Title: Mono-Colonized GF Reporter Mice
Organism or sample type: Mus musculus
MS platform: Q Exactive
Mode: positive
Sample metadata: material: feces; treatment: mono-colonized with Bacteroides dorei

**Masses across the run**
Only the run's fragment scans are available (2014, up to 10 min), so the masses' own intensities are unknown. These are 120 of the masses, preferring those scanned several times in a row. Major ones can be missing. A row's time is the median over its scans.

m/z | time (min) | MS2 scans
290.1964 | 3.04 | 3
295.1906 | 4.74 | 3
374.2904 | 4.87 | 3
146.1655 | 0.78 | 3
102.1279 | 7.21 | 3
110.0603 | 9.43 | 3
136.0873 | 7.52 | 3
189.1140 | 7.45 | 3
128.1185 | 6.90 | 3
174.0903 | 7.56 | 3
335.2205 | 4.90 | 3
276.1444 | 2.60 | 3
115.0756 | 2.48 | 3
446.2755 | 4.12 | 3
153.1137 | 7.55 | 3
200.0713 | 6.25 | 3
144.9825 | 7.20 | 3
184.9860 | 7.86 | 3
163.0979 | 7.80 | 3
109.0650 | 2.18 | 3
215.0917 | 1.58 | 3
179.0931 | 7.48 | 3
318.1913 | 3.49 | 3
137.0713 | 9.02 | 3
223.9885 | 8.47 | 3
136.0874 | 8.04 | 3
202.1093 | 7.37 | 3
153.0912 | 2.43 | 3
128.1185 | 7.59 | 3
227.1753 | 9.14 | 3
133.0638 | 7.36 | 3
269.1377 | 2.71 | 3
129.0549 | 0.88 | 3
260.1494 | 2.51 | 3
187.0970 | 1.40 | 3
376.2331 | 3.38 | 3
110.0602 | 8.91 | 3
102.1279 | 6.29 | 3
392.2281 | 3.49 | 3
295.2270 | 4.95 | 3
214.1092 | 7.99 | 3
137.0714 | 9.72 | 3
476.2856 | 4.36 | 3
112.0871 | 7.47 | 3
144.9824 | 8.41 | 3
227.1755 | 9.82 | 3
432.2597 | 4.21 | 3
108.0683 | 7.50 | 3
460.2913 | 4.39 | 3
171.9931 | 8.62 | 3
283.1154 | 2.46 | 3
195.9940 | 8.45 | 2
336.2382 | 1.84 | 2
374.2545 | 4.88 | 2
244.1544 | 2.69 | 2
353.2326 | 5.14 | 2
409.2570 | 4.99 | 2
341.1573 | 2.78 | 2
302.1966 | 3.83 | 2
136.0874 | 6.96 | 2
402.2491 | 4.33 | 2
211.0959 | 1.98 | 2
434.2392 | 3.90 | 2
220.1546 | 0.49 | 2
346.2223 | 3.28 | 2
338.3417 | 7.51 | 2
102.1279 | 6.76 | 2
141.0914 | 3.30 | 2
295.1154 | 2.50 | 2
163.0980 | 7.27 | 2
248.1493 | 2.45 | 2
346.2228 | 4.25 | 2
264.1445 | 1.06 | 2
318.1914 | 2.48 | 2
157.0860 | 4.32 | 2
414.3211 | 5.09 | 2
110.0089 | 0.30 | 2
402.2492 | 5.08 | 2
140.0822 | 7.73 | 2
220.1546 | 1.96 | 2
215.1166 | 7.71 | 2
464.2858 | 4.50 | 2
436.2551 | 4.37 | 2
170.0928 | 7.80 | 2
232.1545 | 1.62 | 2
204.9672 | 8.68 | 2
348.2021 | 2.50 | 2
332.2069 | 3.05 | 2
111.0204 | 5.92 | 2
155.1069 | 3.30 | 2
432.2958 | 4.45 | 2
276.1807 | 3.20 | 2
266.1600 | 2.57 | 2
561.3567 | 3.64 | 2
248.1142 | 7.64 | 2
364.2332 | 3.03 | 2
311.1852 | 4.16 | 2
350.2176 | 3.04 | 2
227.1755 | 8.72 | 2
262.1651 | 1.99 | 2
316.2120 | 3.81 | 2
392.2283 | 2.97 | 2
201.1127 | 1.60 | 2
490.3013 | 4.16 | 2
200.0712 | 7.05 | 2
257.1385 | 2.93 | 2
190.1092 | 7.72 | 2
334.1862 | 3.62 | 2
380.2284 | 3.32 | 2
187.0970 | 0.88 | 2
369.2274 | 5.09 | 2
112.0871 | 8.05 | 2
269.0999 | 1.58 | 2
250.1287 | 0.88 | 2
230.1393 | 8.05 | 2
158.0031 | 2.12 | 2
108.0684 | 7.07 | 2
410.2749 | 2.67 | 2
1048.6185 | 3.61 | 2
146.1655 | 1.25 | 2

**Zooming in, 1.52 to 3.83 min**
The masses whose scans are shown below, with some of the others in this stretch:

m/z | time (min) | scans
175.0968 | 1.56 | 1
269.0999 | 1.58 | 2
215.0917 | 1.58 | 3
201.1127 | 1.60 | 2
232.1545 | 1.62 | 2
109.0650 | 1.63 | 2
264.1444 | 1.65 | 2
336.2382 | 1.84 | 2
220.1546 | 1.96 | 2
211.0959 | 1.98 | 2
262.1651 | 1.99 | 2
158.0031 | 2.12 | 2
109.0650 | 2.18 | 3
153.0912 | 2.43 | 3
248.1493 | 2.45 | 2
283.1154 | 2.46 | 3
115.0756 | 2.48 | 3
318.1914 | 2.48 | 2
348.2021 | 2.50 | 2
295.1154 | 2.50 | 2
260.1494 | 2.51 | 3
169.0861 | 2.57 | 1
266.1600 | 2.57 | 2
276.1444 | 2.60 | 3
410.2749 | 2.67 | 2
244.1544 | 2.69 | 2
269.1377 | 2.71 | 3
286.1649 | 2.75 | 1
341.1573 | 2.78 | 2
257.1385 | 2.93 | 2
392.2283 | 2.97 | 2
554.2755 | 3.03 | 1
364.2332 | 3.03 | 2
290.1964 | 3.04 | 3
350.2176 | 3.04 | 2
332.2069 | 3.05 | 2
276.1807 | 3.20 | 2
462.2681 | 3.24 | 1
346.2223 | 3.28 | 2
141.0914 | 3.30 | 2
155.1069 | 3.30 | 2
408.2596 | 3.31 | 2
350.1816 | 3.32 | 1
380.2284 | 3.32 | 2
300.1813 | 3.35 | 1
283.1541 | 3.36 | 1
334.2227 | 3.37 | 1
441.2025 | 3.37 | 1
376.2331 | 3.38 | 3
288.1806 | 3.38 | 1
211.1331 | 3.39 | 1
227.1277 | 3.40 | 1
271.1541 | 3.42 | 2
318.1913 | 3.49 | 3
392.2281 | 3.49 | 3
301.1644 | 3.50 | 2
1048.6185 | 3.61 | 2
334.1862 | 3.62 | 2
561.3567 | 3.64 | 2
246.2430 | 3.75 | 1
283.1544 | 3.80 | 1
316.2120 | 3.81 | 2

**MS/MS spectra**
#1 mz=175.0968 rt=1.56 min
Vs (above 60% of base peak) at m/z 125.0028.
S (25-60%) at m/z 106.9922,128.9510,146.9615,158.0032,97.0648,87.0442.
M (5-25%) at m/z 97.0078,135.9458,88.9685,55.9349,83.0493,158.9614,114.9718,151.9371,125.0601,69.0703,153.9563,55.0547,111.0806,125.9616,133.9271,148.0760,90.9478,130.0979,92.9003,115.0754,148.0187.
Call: Tentative composition C8H15O4+. This scan alone may not settle the call. Much of the strong signal is not assigned to this ion.

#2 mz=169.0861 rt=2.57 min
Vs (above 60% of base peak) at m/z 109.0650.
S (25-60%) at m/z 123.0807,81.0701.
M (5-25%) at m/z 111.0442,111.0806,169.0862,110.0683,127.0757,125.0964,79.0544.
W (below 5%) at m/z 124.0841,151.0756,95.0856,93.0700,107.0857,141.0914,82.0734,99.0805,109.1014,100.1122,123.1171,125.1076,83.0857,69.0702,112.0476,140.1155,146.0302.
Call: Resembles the [M+H]+ spectrum of 4-hydroxy-3-methylbenzoic acid (Cc1cc(C(=O)O)ccc1O, m/z 153.0546); the precursor differs by +CH4. Ion C9H13O3+, neutral C9H12O3. The link is tentative.
Peak assignments: 69.0702: C5H9+; 79.0544: C6H7+ (loss of C3H6O3); 81.0701: C6H9+ (loss of C3H4O3); 93.0700: C7H9+ (loss of C2H4O3); 95.0856: C7H11+ (loss of C2H2O3); 107.0857: C8H11+ (loss of CH2O3); 109.0650: C7H9O+ (loss of C2H4O2); 111.0442: C6H7O2+ (loss of C3H6O); 111.0806: C7H11O+ (loss of C2H2O2); 125.0964: C8H13O+ (loss of CO2); 127.0757: C7H11O2+ (loss of C2H2O); 141.0914: C8H13O2+ (loss of CO); 151.0756: C9H11O2+ (loss of H2O); 169.0862: precursor

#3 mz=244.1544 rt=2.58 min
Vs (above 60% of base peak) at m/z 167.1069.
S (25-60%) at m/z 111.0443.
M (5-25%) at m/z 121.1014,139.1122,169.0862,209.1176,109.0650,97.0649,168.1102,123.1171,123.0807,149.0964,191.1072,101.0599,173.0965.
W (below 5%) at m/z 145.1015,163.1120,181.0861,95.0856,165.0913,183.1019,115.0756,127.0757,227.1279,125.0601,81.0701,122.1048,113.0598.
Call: Composition C12H22NO4+; not identified further.
Peak assignments: 97.0649: C6H9O+; 101.0599: C5H9O2+; 109.0650: C7H9O+; 111.0443: C6H7O2+; 123.1171: C9H15+; 139.1122: C9H15O+; 145.1015: C11H13+; 149.0964: C10H13O+; 167.1069: C10H15O2+ (loss of C2H7NO2); 169.0862: C9H13O3+ (loss of C3H9NO); 173.0965: C12H13O+; 191.1072: C12H15O2+ (loss of 2 H2O + NH3); 209.1176: C12H17O3+ (loss of H2O + NH3)

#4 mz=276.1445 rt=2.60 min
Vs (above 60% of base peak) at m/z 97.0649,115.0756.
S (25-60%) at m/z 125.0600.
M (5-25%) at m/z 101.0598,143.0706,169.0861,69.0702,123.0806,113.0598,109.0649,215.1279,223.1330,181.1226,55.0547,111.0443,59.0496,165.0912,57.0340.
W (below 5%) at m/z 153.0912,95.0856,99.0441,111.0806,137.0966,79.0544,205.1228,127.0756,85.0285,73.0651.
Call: Likely formula C12H18O6 ([M+NH4]+, ion C12H22NO6+).
Peak assignments: 55.0547: C4H7+; 57.0340: C3H5O+; 59.0496: C3H7O+; 69.0702: C5H9+; 97.0649: C6H9O+; 101.0598: C5H9O2+; 109.0649: C7H9O+; 111.0443: C6H7O2+; 113.0598: C6H9O2+; 115.0756: C6H11O2+; 125.0600: C7H9O2+; 143.0706: C7H11O3+; 153.0912: C9H13O2+; 165.0912: C10H13O2+; 169.0861: C9H13O3+; 181.1226: C11H17O2+ (loss of CH5NO4); 215.1279: C11H19O4+ (loss of CH3NO2)

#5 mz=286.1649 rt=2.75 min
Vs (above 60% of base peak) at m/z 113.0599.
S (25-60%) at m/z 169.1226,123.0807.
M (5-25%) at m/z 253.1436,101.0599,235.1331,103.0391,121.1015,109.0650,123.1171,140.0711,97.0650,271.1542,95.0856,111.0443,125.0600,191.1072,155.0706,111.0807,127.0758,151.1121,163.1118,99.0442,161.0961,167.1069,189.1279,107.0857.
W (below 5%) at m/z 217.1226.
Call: Tentative composition C14H24NO5+.
Peak assignments: 95.0856: C7H11+; 97.0650: C6H9O+; 99.0442: C5H7O2+; 101.0599: C5H9O2+; 103.0391: C4H7O3+; 107.0857: C8H11+; 109.0650: C7H9O+; 111.0443: C6H7O2+; 111.0807: C7H11O+; 113.0599: C6H9O2+; 123.1171: C9H15+; 125.0600: C7H9O2+; 127.0758: C7H11O2+; 151.1121: C10H15O+; 155.0706: C8H11O3+; 161.0961: C11H13O+; 163.1118: C11H15O+; 167.1069: C10H15O2+; 169.1226: C10H17O2+; 189.1279: C13H17O+; 191.1072: C12H15O2+

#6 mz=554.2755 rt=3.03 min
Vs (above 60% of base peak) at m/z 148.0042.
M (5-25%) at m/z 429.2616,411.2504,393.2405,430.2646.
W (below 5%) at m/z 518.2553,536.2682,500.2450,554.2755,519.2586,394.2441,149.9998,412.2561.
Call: Likely formula C26H45NO8S ([M+Na]+, ion C26H45NNaO8S+). Likely class: Steroids and steroid derivatives.
Ranked candidates for C26H45NO8S [M+Na]+: CC(CCC(=O)NCCS(=O)(=O)O)C1CCC2C3C(O)C(O)C4CC(O)CCC4(C)C3CC(O)C12C (in silico) (8%); CC(CCC(=O)NCCS(=O)(=O)O)C1CCC2C3C(O)CC4C(O)C(O)CCC4(C)C3CC(O)C12C (4%); none of these (88%)
Peak assignments: 429.2616: C24H38NaO5+; 554.2755: precursor

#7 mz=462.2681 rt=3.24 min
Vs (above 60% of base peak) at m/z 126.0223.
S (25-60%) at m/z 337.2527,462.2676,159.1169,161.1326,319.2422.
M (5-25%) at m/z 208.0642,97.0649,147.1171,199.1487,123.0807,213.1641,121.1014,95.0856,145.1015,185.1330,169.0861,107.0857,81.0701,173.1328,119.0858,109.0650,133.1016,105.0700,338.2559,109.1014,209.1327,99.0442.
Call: Level 3: related to the [M+H-2H2O]+ ion of (((7a,12b)-7,12-dihydroxy-24-oxocholan-24-yl)amino)ethanesulfonic acid, CC(CCC(=O)NCCS(=O)(=O)O)C1CCC2C3C(O)CC4CCCCC4(C)C3CC(O)C12C, with -H2 (-2.0157 Da). That gives C26H40NO4S+. The formula is firmer than the structure.
Peak assignments: 81.0701: C6H9+; 95.0856: C7H11+; 105.0700: C8H9+; 107.0857: C8H11+; 109.1014: C8H13+; 119.0858: C9H11+; 126.0223: C2H8NO3S+; 133.1016: C10H13+; 145.1015: C11H13+; 147.1171: C11H15+; 159.1169: C12H15+; 161.1326: C12H17+; 173.1328: C13H17+; 185.1330: C14H17+; 199.1487: C15H19+; 208.0642: C7H14NO4S+; 209.1327: C16H17+; 213.1641: C16H21+; 319.2422: C24H31+; 337.2527: C24H33O+; 462.2676: precursor

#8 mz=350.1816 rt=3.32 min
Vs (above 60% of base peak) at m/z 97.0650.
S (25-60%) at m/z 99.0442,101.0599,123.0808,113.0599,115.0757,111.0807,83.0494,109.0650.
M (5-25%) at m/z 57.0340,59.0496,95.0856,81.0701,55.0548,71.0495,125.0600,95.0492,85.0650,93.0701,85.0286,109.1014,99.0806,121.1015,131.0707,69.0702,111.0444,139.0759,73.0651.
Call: Likely formula C15H24O8 ([M+NH4]+, ion C15H28NO8+).
Peak assignments: 55.0548: C4H7+; 57.0340: C3H5O+; 59.0496: C3H7O+; 69.0702: C5H9+; 71.0495: C4H7O+; 73.0651: C4H9O+; 81.0701: C6H9+; 83.0494: C5H7O+; 85.0286: C4H5O2+; 85.0650: C5H9O+; 93.0701: C7H9+; 95.0492: C6H7O+; 95.0856: C7H11+; 97.0650: C6H9O+; 99.0442: C5H7O2+; 99.0806: C6H11O+; 101.0599: C5H9O2+; 109.0650: C7H9O+; 109.1014: C8H13+; 111.0444: C6H7O2+; 111.0807: C7H11O+; 113.0599: C6H9O2+; 115.0757: C6H11O2+; 125.0600: C7H9O2+; 131.0707: C6H11O3+; 139.0759: C8H11O2+

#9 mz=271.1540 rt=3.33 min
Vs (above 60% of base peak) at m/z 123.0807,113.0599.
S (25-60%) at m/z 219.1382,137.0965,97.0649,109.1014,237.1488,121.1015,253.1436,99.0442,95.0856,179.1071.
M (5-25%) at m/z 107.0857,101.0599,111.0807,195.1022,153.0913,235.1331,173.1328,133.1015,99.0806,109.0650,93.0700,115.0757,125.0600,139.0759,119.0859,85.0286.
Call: Composition C14H23O5+; not identified further.
Peak assignments: 85.0286: C4H5O2+; 93.0700: C7H9+; 95.0856: C7H11+; 97.0649: C6H9O+; 99.0442: C5H7O2+; 99.0806: C6H11O+; 101.0599: C5H9O2+; 107.0857: C8H11+; 109.0650: C7H9O+; 109.1014: C8H13+; 111.0807: C7H11O+; 113.0599: C6H9O2+; 115.0757: C6H11O2+; 119.0859: C9H11+; 125.0600: C7H9O2+; 133.1015: C10H13+; 139.0759: C8H11O2+; 153.0913: C9H13O2+; 173.1328: C13H17+; 179.1071: C11H15O2+ (loss of C3H8O3); 195.1022: C11H15O3+ (loss of C3H8O2); 235.1331: C14H19O3+ (loss of 2 H2O); 253.1436: C14H21O4+ (loss of H2O)

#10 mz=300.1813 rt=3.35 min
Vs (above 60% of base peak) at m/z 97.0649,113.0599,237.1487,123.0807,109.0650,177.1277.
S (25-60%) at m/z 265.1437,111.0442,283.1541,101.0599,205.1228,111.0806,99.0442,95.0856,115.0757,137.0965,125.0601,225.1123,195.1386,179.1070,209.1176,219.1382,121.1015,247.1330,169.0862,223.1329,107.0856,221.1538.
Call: Composition C15H26NO5+; not identified further.
Peak assignments: 95.0856: C7H11+; 97.0649: C6H9O+; 99.0442: C5H7O2+; 101.0599: C5H9O2+; 107.0856: C8H11+; 109.0650: C7H9O+; 111.0442: C6H7O2+; 111.0806: C7H11O+; 113.0599: C6H9O2+; 115.0757: C6H11O2+; 125.0601: C7H9O2+; 169.0862: C9H13O3+; 177.1277: C12H17O+; 179.1070: C11H15O2+; 195.1386: C12H19O2+; 205.1228: C13H17O2+; 209.1176: C12H17O3+ (loss of C3H9NO2); 219.1382: C14H19O2+; 221.1538: C14H21O2+ (loss of CH5NO3); 223.1329: C13H19O3+ (loss of C2H7NO2); 225.1123: C12H17O4+ (loss of C3H9NO); 237.1487: C14H21O3+ (loss of CH5NO2); 247.1330: C15H19O3+ (loss of 2 H2O + NH3); 265.1437: C15H21O4+ (loss of H2O + NH3); 283.1541: C15H23O5+ (loss of NH3)

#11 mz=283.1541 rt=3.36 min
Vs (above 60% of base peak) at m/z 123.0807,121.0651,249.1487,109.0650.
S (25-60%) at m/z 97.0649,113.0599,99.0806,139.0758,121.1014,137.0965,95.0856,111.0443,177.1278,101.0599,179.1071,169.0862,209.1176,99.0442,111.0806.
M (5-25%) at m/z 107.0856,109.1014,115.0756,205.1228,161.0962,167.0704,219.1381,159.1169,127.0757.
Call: Composition C15H23O5+; not identified further.
Peak assignments: 95.0856: C7H11+; 97.0649: C6H9O+; 99.0442: C5H7O2+; 99.0806: C6H11O+; 101.0599: C5H9O2+; 107.0856: C8H11+; 109.0650: C7H9O+; 109.1014: C8H13+; 111.0443: C6H7O2+; 111.0806: C7H11O+; 113.0599: C6H9O2+; 115.0756: C6H11O2+; 121.0651: C8H9O+; 127.0757: C7H11O2+; 139.0758: C8H11O2+; 159.1169: C12H15+; 161.0962: C11H13O+; 167.0704: C9H11O3+; 169.0862: C9H13O3+; 177.1278: C12H17O+; 179.1071: C11H15O2+; 205.1228: C13H17O2+ (loss of C2H6O3); 209.1176: C12H17O3+ (loss of C3H6O2); 219.1381: C14H19O2+ (loss of CH2O2 + H2O)

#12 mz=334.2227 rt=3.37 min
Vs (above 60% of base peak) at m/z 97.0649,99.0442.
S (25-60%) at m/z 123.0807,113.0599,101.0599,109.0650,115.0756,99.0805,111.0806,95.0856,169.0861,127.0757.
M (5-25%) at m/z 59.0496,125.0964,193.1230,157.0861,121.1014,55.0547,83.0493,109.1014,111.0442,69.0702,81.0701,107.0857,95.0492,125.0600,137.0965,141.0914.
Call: Likely formula C16H28O6 ([M+NH4]+, ion C16H32NO6+).
Peak assignments: 55.0547: C4H7+; 59.0496: C3H7O+; 69.0702: C5H9+; 81.0701: C6H9+; 83.0493: C5H7O+; 95.0492: C6H7O+; 95.0856: C7H11+; 97.0649: C6H9O+; 99.0442: C5H7O2+; 99.0805: C6H11O+; 101.0599: C5H9O2+; 107.0857: C8H11+; 109.0650: C7H9O+; 109.1014: C8H13+; 111.0442: C6H7O2+; 111.0806: C7H11O+; 113.0599: C6H9O2+; 115.0756: C6H11O2+; 125.0600: C7H9O2+; 125.0964: C8H13O+; 127.0757: C7H11O2+; 141.0914: C8H13O2+; 157.0861: C8H13O3+; 169.0861: C9H13O3+

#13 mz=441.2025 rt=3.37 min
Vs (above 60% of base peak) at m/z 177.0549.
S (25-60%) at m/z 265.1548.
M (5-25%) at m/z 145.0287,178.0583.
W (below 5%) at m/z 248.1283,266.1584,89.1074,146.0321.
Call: Diferuloyl putrescine, C24H28N2O6, [M+H]+, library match (level 2). SMILES COc1cc(C=CC(=O)NCCCCNC(=O)C=Cc2ccc(O)c(OC)c2)ccc1O No standard was run, so an isomer is possible. (Benzenoids / Phenols).
Peak assignments: 145.0287: C9H5O2+; 177.0549: C10H9O3+ feruloyl acylium; 248.1283: C14H18NO3+; 265.1548: C14H21N2O3+

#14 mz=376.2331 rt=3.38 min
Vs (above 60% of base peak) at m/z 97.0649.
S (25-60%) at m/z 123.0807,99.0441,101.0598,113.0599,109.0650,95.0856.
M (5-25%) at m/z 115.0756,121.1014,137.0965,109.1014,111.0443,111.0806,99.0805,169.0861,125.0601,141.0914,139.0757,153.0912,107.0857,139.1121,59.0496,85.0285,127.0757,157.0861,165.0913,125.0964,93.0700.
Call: Likely formula C18H30O7 ([M+NH4]+, ion C18H34NO7+).
Peak assignments: 59.0496: C3H7O+; 85.0285: C4H5O2+; 93.0700: C7H9+; 95.0856: C7H11+; 97.0649: C6H9O+; 99.0441: C5H7O2+; 99.0805: C6H11O+; 101.0598: C5H9O2+; 107.0857: C8H11+; 109.0650: C7H9O+; 109.1014: C8H13+; 111.0443: C6H7O2+; 111.0806: C7H11O+; 113.0599: C6H9O2+; 115.0756: C6H11O2+; 125.0601: C7H9O2+; 125.0964: C8H13O+; 127.0757: C7H11O2+; 139.0757: C8H11O2+; 139.1121: C9H15O+; 141.0914: C8H13O2+; 153.0912: C9H13O2+; 157.0861: C8H13O3+; 165.0913: C10H13O2+; 169.0861: C9H13O3+

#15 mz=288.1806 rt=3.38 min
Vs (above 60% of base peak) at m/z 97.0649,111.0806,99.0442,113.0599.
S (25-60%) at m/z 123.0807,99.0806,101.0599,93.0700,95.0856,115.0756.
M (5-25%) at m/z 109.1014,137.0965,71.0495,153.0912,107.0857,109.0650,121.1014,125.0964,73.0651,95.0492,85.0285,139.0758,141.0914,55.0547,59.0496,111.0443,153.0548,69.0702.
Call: Composition C14H26NO5+; not identified further.
Peak assignments: 55.0547: C4H7+; 59.0496: C3H7O+; 69.0702: C5H9+; 71.0495: C4H7O+; 73.0651: C4H9O+; 85.0285: C4H5O2+; 93.0700: C7H9+; 95.0492: C6H7O+; 95.0856: C7H11+; 97.0649: C6H9O+; 99.0442: C5H7O2+; 99.0806: C6H11O+; 101.0599: C5H9O2+; 107.0857: C8H11+; 109.0650: C7H9O+; 109.1014: C8H13+; 111.0443: C6H7O2+; 111.0806: C7H11O+; 113.0599: C6H9O2+; 115.0756: C6H11O2+; 125.0964: C8H13O+; 139.0758: C8H11O2+; 141.0914: C8H13O2+; 153.0548: C8H9O3+; 153.0912: C9H13O2+

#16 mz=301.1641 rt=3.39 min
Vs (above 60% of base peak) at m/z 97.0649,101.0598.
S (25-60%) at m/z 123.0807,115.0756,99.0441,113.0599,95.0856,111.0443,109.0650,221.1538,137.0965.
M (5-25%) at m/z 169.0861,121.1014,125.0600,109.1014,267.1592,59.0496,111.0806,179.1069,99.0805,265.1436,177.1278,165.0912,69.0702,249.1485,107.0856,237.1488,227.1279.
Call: Composition C15H25O6+; not identified further.
Peak assignments: 59.0496: C3H7O+; 69.0702: C5H9+; 95.0856: C7H11+; 97.0649: C6H9O+; 99.0441: C5H7O2+; 99.0805: C6H11O+; 101.0598: C5H9O2+; 107.0856: C8H11+; 109.0650: C7H9O+; 109.1014: C8H13+; 111.0443: C6H7O2+; 111.0806: C7H11O+; 113.0599: C6H9O2+; 115.0756: C6H11O2+; 125.0600: C7H9O2+; 165.0912: C10H13O2+; 169.0861: C9H13O3+; 177.1278: C12H17O+; 179.1069: C11H15O2+; 221.1538: C14H21O2+ (loss of CH4O4); 227.1279: C12H19O4+ (loss of C3H6O2); 237.1488: C14H21O3+ (loss of CH2O2 + H2O); 265.1436: C15H21O4+ (loss of 2 H2O)

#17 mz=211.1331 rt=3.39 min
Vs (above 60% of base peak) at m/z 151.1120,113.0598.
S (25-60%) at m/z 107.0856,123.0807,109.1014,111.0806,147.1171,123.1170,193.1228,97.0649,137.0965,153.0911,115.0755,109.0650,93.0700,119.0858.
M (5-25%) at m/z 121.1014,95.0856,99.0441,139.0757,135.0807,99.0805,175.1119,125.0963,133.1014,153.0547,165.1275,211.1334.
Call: Composition C12H19O3+; not identified further.
Peak assignments: 93.0700: C7H9+; 95.0856: C7H11+; 97.0649: C6H9O+; 99.0441: C5H7O2+; 99.0805: C6H11O+; 107.0856: C8H11+; 109.0650: C7H9O+; 109.1014: C8H13+; 111.0806: C7H11O+; 113.0598: C6H9O2+ (loss of C6H10O); 115.0755: C6H11O2+ (loss of C6H8O); 119.0858: C9H11+ (loss of C3H8O3); 123.1170: C9H15+ (loss of C3H4O3); 125.0963: C8H13O+ (loss of C4H6O2); 133.1014: C10H13+ (loss of C2H6O3); 135.0807: C9H11O+ (loss of C3H8O2); 139.0757: C8H11O2+ (loss of C4H8O); 147.1171: C11H15+ (loss of CH2O2 + H2O); 151.1120: C10H15O+ (loss of C2H4O2); 153.0547: C8H9O3+ (loss of C4H10); 153.0911: C9H13O2+ (loss of C3H6O); 165.1275: C11H17O+ (loss of CH2O2); 175.1119: C12H15O+ (loss of 2 H2O); 193.1228: C12H17O2+ (loss of H2O); 211.1334: precursor

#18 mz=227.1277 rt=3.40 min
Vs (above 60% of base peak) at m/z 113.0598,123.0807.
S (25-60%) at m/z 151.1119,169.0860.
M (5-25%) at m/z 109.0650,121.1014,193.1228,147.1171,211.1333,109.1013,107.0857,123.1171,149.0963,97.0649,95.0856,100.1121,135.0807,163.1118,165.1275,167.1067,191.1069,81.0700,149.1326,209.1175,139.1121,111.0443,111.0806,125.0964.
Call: Composition C12H19O4+; not identified further.
Peak assignments: 81.0700: C6H9+; 95.0856: C7H11+; 97.0649: C6H9O+; 107.0857: C8H11+; 109.0650: C7H9O+; 109.1013: C8H13+; 111.0443: C6H7O2+; 111.0806: C7H11O+; 113.0598: C6H9O2+; 123.1171: C9H15+; 125.0964: C8H13O+; 135.0807: C9H11O+ (loss of C3H8O3); 139.1121: C9H15O+ (loss of C3H4O3); 147.1171: C11H15+ (loss of CH4O4); 149.0963: C10H13O+ (loss of C2H6O3); 149.1326: C11H17+ (loss of CH2O4); 151.1119: C10H15O+ (loss of C2H4O3); 163.1118: C11H15O+ (loss of CH2O2 + H2O); 165.1275: C11H17O+ (loss of CH2O3); 167.1067: C10H15O2+ (loss of C2H4O2); 169.0860: C9H13O3+ (loss of C3H6O); 191.1069: C12H15O2+ (loss of 2 H2O); 209.1175: C12H17O3+ (loss of H2O)

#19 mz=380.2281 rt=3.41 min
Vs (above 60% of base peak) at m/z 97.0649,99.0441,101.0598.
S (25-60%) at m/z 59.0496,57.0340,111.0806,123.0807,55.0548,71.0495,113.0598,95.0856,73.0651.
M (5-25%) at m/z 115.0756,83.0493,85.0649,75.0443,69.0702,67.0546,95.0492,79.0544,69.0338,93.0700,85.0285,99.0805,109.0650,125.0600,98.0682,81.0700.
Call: Likely formula C17H30O8 ([M+NH4]+, ion C17H34NO8+).
Peak assignments: 55.0548: C4H7+; 57.0340: C3H5O+; 59.0496: C3H7O+; 67.0546: C5H7+; 69.0338: C4H5O+; 69.0702: C5H9+; 71.0495: C4H7O+; 73.0651: C4H9O+; 75.0443: C3H7O2+; 79.0544: C6H7+; 81.0700: C6H9+; 83.0493: C5H7O+; 85.0285: C4H5O2+; 85.0649: C5H9O+; 93.0700: C7H9+; 95.0492: C6H7O+; 95.0856: C7H11+; 97.0649: C6H9O+; 99.0441: C5H7O2+; 99.0805: C6H11O+; 101.0598: C5H9O2+; 109.0650: C7H9O+; 111.0806: C7H11O+; 113.0598: C6H9O2+; 115.0756: C6H11O2+; 125.0600: C7H9O2+

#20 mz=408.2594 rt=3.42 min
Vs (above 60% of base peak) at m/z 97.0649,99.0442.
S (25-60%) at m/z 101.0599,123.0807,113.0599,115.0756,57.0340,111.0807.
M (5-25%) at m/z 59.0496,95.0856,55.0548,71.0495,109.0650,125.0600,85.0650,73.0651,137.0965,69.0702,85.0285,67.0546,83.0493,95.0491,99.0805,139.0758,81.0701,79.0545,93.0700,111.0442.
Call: Likely formula C19H34O8 ([M+NH4]+, ion C19H38NO8+).
Peak assignments: 55.0548: C4H7+; 57.0340: C3H5O+; 59.0496: C3H7O+; 67.0546: C5H7+; 69.0702: C5H9+; 71.0495: C4H7O+; 73.0651: C4H9O+; 79.0545: C6H7+; 81.0701: C6H9+; 83.0493: C5H7O+; 85.0285: C4H5O2+; 85.0650: C5H9O+; 93.0700: C7H9+; 95.0491: C6H7O+; 95.0856: C7H11+; 97.0649: C6H9O+; 99.0442: C5H7O2+; 99.0805: C6H11O+; 101.0599: C5H9O2+; 109.0650: C7H9O+; 111.0442: C6H7O2+; 111.0807: C7H11O+; 113.0599: C6H9O2+; 115.0756: C6H11O2+; 125.0600: C7H9O2+; 139.0758: C8H11O2+

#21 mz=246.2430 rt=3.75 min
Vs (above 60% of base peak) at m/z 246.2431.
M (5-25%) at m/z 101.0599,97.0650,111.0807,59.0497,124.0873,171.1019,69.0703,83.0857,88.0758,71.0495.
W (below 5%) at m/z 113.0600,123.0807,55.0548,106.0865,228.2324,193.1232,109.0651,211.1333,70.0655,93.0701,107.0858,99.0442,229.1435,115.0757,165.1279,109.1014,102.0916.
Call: Composition C14H32NO2+; not identified further.
Peak assignments: 55.0548: C4H7+; 59.0497: C3H7O+; 69.0703: C5H9+; 71.0495: C4H7O+; 83.0857: C6H11+; 93.0701: C7H9+; 97.0650: C6H9O+; 101.0599: C5H9O2+; 107.0858: C8H11+; 109.1014: C8H13+; 111.0807: C7H11O+; 115.0757: C6H11O2+; 228.2324: C14H30NO+ (loss of H2O); 246.2431: precursor

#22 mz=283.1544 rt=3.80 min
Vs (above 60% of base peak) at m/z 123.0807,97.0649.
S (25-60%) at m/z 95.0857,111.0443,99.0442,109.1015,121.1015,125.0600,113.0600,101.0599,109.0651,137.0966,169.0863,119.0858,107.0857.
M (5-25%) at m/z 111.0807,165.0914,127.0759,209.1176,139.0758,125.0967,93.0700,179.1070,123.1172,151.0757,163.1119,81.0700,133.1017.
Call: Likely formula C15H22O5 ([M+H]+, ion C15H23O5+).
Ranked candidates for C15H22O5 [M+H]+: artemisinin, CC1CCC2C(C)C(=O)OC3OC4(C)CCC1C32OO4 (14%); CC1CCC23OOC(C)(O2)C2OC3(C1)C(C)C(=O)C2C (6%); CC12CC3OC4CCC(=O)OC4CC3OC1CCCO2 (3%); none of these (77%)
Peak assignments: 81.0700: C6H9+; 93.0700: C7H9+; 95.0857: C7H11+; 97.0649: C6H9O+; 99.0442: C5H7O2+; 101.0599: C5H9O2+; 107.0857: C8H11+; 109.0651: C7H9O+; 109.1015: C8H13+; 111.0443: C6H7O2+; 111.0807: C7H11O+; 113.0600: C6H9O2+; 119.0858: C9H11+; 123.1172: C9H15+; 125.0600: C7H9O2+; 125.0967: C8H13O+; 127.0759: C7H11O2+; 133.1017: C10H13+; 139.0758: C8H11O2+; 151.0757: C9H11O2+; 163.1119: C11H15O+; 165.0914: C10H13O2+; 169.0863: C9H13O3+; 179.1070: C11H15O2+; 209.1176: C12H17O3+ (loss of C3H6O2)

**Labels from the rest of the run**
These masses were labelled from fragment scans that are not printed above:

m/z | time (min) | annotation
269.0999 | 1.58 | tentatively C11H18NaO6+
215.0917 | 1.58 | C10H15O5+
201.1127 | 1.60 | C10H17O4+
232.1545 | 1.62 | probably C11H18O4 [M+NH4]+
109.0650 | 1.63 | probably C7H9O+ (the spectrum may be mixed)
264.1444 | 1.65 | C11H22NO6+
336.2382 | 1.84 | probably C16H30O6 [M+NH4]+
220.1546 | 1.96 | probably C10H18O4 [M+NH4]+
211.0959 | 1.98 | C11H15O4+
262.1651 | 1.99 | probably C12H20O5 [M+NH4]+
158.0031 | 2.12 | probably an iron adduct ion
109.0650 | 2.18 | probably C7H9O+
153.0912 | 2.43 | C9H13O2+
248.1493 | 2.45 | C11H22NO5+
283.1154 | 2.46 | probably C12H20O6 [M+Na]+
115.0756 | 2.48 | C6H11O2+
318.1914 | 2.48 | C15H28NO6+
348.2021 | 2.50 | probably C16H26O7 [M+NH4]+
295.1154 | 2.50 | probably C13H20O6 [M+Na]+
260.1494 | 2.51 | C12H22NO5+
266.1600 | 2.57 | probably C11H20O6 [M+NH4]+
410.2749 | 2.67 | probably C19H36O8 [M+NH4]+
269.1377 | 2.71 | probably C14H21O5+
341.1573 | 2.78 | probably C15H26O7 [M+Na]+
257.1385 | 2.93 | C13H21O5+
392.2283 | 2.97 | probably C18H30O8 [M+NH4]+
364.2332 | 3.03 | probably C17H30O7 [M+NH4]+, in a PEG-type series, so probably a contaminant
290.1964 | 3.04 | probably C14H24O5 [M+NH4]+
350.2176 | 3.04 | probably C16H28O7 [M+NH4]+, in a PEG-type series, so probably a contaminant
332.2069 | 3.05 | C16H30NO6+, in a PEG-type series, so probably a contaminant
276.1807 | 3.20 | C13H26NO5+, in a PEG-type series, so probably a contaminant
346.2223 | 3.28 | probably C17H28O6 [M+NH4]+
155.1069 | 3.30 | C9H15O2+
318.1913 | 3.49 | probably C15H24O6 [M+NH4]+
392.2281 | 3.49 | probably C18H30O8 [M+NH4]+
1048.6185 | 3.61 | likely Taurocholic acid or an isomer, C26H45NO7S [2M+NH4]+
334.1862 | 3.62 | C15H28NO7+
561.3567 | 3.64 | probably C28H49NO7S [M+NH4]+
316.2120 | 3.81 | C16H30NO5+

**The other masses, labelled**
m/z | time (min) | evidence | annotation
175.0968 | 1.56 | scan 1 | tentatively C8H15O4+ (the spectrum may be mixed)
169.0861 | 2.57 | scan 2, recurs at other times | probably C9H12O3 [M+H]+ (perhaps background, or a peak's tail)
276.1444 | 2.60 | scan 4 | probably C12H18O6 [M+NH4]+
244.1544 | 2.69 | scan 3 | C12H22NO4+
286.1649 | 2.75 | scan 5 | tentatively C14H24NO5+
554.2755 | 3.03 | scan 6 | probably C26H45NO8S [M+Na]+
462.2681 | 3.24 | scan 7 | C26H40NO4S+
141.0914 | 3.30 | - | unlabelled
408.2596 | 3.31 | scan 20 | probably C19H34O8 [M+NH4]+, in a PEG-type series, so probably a contaminant
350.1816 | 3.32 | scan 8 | probably C15H24O8 [M+NH4]+
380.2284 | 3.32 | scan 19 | probably C17H30O8 [M+NH4]+
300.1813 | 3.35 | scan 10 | C15H26NO5+
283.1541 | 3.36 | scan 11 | C15H23O5+
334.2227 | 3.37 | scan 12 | probably C16H28O6 [M+NH4]+
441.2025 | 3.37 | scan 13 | putatively Diferuloyl putrescine, C24H28N2O6 [M+H]+
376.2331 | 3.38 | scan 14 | probably C18H30O7 [M+NH4]+, in a PEG-type series, so probably a contaminant
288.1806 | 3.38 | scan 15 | C14H26NO5+, in a PEG-type series, so probably a contaminant
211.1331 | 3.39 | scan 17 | C12H19O3+
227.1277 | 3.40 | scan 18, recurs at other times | C12H19O4+ (perhaps background, or a peak's tail)
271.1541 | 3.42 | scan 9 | C14H23O5+
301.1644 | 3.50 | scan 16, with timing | probably [M+H]+ of the molecule that gives 318.1913 (C15H24O6)
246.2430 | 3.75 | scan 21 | C14H32NO2+
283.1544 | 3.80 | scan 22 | probably C15H22O5 [M+H]+

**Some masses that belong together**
- At 3.49 min, 2 masses probably come from one molecule, C15H24O6: 318.1913 [M+NH4]+ and 301.1644 [M+H]+.